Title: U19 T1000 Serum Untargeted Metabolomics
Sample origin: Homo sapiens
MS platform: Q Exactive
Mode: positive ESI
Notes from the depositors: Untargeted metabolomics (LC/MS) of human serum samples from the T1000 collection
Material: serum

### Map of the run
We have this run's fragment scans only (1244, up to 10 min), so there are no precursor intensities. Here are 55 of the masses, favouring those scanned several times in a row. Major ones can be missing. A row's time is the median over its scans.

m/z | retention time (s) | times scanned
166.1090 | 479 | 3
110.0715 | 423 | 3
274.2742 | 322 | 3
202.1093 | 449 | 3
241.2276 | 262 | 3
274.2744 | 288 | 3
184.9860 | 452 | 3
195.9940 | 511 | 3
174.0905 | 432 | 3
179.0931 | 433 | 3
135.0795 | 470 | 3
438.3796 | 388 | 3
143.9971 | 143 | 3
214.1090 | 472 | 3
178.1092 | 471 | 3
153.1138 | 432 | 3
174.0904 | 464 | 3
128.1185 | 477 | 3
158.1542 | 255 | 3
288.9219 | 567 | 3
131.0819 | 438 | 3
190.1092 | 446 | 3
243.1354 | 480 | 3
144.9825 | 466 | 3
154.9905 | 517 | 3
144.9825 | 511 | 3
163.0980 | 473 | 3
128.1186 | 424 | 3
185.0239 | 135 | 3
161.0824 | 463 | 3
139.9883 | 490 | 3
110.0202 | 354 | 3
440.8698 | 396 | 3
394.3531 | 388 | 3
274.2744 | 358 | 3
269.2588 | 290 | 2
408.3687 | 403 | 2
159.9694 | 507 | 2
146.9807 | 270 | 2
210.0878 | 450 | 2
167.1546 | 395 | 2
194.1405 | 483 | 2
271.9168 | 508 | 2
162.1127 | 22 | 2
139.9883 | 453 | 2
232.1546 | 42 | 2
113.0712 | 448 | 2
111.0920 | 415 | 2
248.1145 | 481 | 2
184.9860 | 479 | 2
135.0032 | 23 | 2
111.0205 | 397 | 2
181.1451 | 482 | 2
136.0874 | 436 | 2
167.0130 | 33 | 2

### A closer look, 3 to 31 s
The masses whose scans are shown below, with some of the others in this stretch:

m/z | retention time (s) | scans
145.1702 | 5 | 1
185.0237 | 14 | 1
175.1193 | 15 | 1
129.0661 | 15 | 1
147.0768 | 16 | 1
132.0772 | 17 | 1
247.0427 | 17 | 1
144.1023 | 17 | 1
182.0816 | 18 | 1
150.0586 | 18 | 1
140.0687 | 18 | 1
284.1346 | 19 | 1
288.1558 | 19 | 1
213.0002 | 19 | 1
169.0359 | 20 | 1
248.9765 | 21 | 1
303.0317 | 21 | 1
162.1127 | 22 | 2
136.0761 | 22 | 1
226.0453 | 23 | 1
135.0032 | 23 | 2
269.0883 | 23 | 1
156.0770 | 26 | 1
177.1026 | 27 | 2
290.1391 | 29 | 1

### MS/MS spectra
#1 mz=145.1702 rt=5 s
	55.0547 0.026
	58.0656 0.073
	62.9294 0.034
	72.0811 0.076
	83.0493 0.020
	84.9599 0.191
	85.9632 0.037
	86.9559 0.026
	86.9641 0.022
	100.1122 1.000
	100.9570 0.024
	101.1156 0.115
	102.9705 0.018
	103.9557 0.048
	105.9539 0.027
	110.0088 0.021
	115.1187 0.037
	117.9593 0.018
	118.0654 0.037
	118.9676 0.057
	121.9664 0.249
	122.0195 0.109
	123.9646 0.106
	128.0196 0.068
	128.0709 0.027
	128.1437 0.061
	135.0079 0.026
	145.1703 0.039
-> Ion C8H21N2+, likely [M+H]+ of C8H20N2; structure open. Class: Organonitrogen compounds.
Assigned peaks:
- 145.1703: C8H21N2+ (precursor)
- 128.1437: C8H18N+ (NH3 lost)
- 100.1122: C6H14N+ (C2H7N lost)
- 72.0811: C4H10N+ (C4H11N lost)
- 58.0656: C3H8N+ (C5H13N lost)

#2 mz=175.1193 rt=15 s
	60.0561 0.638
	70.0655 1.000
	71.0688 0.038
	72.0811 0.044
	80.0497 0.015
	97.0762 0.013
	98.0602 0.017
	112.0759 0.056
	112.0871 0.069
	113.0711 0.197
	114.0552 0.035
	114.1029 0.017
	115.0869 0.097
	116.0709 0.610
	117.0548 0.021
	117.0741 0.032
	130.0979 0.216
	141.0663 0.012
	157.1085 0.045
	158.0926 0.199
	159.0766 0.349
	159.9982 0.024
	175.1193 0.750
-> C6H14N4O2, seen as [M+H]+. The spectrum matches Arginine, N=C(N)NCCCC(N)C(=O)O (MSI level 2). Class: Organic acids and derivatives > Carboxylic acids and derivatives.
Assigned peaks:
- 175.1193: C6H15N4O2+ (precursor)
- 158.0926: C6H12N3O2+ (NH3 lost)
- 157.1085: C6H13N4O+ (H2O lost)
- 130.0979: C5H12N3O+ (CH3NO lost)
- 116.0709: C5H10NO2+ (CH5N3 lost)
- 115.0869: C5H11N2O+ (CH4N2O lost)
- 114.1029: C5H12N3+ (CH3NO2 lost)
- 113.0711: C5H9N2O+ (CH6N2O lost)
- 112.0871: C5H10N3+ (CH5NO2 lost)
- 98.0602: C5H8NO+ (CH7N3O lost)
- 97.0762: C5H9N2+ (CH6N2O2 lost)
- 72.0811: C4H10N+
- 70.0655: C4H8N+

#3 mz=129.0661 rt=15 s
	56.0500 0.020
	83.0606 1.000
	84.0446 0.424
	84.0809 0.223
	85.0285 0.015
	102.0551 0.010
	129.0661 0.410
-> Composition C5H9N2O2+; not identified further. Class: Carboxylic acids and derivatives.
Assigned peaks:
- 129.0661: C5H9N2O2+ (precursor)
- 84.0446: C4H6NO+ (CH3NO lost)
- 83.0606: C4H7N2+ (CH2O2 lost)

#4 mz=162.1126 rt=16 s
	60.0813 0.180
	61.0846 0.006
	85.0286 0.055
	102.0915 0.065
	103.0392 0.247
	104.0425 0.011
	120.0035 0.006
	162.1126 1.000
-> Composition C7H16NO3+; not identified further.
Assigned peaks:
- 162.1126: C7H16NO3+ (precursor)
- 103.0392: C4H7O3+ (C3H9N lost)
- 102.0915: C5H12NO+ (C2H4O2 lost)
- 85.0286: C4H5O2+
- 60.0813: C3H10N+

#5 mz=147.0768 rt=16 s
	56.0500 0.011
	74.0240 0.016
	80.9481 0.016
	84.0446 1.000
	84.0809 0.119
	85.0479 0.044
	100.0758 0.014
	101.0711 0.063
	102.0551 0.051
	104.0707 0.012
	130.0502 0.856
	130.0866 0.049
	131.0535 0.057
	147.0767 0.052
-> Level 2: Glutamine | C5H10N2O3 | [M+H]+ | NC(=O)CCC(N)C(=O)O. Compound class: Organic acids and derivatives > Carboxylic acids and derivatives.
Assigned peaks:
- 147.0767: C5H11N2O3+ (precursor)
- 130.0502: C5H8NO3+ (NH3 lost)
- 102.0551: C4H8NO2+ (CH3NO lost)
- 101.0711: C4H9N2O+ (CH2O2 lost)
- 84.0446: C4H6NO+ (CH5NO2 lost)
- 56.0500: C3H6N+ (C2H5NO3 lost)

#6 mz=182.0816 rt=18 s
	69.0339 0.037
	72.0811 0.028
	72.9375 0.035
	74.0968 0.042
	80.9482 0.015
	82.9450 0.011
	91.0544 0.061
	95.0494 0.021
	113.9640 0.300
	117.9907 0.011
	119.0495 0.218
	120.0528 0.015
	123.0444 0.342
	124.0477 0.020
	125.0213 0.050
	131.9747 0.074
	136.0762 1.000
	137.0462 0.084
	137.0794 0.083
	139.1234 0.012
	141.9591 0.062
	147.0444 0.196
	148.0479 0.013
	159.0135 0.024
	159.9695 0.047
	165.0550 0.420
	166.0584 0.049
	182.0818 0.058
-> Level 3: C9H11NO3 | [M+H]+ | Tyrosine or isomer | c1cc(CC(N)C(=O)O)ccc1O. (Organic acids and derivatives > Carboxylic acids and derivatives).
Assigned peaks:
- 182.0818: C9H12NO3+ (precursor)
- 165.0550: C9H9O3+ (NH3 lost)
- 147.0444: C9H7O2+ (H2O + NH3 lost)
- 136.0762: C8H10NO+ (CH2O2 lost)
- 123.0444: C7H7O2+ (C2H5NO lost)
- 119.0495: C8H7O+ (CH5NO2 lost)
- 95.0494: C6H7O+ (C3H5NO2 lost)
- 91.0544: C7H7+ (C2H5NO3 lost)

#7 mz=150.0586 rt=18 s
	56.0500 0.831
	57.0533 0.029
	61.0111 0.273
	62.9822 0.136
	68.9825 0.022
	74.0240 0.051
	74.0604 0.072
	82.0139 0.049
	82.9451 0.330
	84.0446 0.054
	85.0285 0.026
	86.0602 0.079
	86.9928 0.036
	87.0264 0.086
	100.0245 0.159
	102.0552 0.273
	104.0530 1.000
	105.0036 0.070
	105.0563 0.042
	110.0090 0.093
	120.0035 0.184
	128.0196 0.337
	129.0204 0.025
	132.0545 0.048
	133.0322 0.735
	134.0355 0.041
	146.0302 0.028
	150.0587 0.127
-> [M+H]+ of C5H11NO2S. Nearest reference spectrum Methionine, CSCCC(N)C(=O)O; the fit is partial, so an isomer is as likely. Compound class: Carboxylic acids and derivatives.
Assigned peaks:
- 150.0587: C5H12NO2S+ (precursor)
- 133.0322: C5H9O2S+ (NH3 lost)
- 104.0530: C4H10NS+ (CH2O2 lost)
- 102.0552: C4H8NO2+ (CH4S lost)
- 87.0264: C4H7S+ (CH5NO2 lost)
- 85.0285: C4H5O2+
- 84.0446: C4H6NO+
- 74.0604: C3H8NO+ (C2H4OS lost)
- 74.0240: C2H4NO2+ (C3H8S lost)
- 61.0111: C2H5S+ (C3H7NO2 lost)
- 56.0500: C3H6N+ (C2H6O2S lost)

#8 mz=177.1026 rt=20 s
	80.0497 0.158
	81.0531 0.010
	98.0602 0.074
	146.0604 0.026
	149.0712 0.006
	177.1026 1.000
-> cotinine, CN1C(=O)CCC1c1cccnc1; C10H12N2O, [M+H]+. No standard was run. Class: Pyridines and derivatives.
Assigned peaks:
- 177.1026: C10H13N2O+ (precursor)
- 146.0604: C9H8NO+ (CH5N lost)
- 98.0602: C5H8NO+ (C5H5N lost)
- 80.0497: C5H6N+ (C5H7NO lost)
Candidates for C10H12N2O [M+H]+, with the chance of each:
- cotinine, CN1C(=O)CCC1c1cccnc1 0.95
- something else 0.05

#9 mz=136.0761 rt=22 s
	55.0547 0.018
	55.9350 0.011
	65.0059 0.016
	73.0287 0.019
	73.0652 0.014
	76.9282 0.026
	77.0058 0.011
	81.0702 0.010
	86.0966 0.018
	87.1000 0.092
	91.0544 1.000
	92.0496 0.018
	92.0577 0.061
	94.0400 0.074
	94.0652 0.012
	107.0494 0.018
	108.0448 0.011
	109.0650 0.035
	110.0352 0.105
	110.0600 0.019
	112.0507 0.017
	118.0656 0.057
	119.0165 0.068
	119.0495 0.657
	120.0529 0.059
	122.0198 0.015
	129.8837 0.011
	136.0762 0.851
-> Composition C8H10NO+; not identified further. May be an in-source fragment.
Assigned peaks:
- 136.0762: C8H10NO+ (precursor)
- 119.0495: C8H7O+ (NH3 lost)
- 118.0656: C8H8N+ (H2O lost)
- 91.0544: C7H7+ (CH3NO lost)

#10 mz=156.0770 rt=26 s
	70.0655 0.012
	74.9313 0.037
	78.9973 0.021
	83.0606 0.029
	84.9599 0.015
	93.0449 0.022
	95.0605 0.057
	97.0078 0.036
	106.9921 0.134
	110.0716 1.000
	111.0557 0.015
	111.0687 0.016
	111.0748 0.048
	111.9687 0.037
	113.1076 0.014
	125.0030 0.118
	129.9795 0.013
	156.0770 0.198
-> histidine, NC(Cc1c[nH]cn1)C(=O)O; C6H9N3O2, [M+H]+. No standard was run. Class: Carboxylic acids and derivatives.
Assigned peaks:
- 156.0770: C6H10N3O2+ (precursor)
- 110.0716: C5H8N3+ histidine immonium
- 95.0605: C5H7N2+ (CH3NO2 lost)
Candidates for C6H9N3O2 [M+H]+, with the chance of each:
- histidine, NC(Cc1c[nH]cn1)C(=O)O 0.94
- something else 0.06

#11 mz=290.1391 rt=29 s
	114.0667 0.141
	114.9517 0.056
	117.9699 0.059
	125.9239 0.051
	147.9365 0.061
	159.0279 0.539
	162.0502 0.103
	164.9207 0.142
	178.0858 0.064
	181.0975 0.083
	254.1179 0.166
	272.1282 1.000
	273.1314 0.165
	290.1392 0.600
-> Composition C16H20NO4+; not identified further.
Assigned peaks:
- 290.1392: C16H20NO4+ (precursor)
- 272.1282: C16H18NO3+ (H2O lost)
- 254.1179: C16H16NO2+ (2 H2O lost)
- 178.0858: C10H12NO2+
Candidates for C16H19NO4 [M+H]+, with the chance of each:
- Dihydrolycorine, OC1CC2CCN3Cc4cc5c(cc4C(C1O)C23)OCO5 0.16
- OC1CCC2N3CCC2(c2cc4c(cc2C3)OCO4)C1O 0.07
- something else 0.77

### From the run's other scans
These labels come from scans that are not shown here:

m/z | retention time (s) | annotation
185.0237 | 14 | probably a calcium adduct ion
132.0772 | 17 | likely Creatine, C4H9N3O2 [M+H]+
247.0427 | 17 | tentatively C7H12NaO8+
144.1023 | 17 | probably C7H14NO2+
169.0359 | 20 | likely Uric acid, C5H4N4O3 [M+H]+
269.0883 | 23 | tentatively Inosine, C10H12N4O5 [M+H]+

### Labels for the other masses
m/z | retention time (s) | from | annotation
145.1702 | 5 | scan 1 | probably C8H20N2 [M+H]+
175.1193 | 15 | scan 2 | putatively Arginine, C6H14N4O2 [M+H]+
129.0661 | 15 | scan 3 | C5H9N2O2+
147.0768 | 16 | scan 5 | putatively Glutamine, C5H10N2O3 [M+H]+
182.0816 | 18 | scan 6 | tentatively Tyrosine or an isomer, C9H11NO3 [M+H]+
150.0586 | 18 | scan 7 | tentatively Methionine or an isomer, C5H11NO2S [M+H]+
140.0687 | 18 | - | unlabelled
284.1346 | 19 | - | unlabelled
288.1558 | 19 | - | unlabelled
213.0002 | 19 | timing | probably [M+2Na-H]+ of the molecule that gives 169.0359 (likely Uric acid)
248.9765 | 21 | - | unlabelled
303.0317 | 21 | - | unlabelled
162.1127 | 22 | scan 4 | C7H16NO3+
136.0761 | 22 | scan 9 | C8H10NO+
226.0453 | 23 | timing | probably [M+2Na-H]+ of the molecule that gives 182.0816 (tentatively Tyrosine or an isomer)
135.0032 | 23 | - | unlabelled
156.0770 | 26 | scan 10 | histidine, C6H9N3O2 [M+H]+
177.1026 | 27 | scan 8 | cotinine, C10H12N2O [M+H]+
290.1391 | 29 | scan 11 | C16H20NO4+

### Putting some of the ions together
- At 18 s, 2 masses probably come from one molecule, tentatively Tyrosine or an isomer (C9H11NO3): 182.0816 [M+H]+ and 226.0453 [M+2Na-H]+.
- At 20 s, 2 masses probably come from one molecule, likely Uric acid (C5H4N4O3): 169.0359 [M+H]+ and 213.0002 [M+2Na-H]+.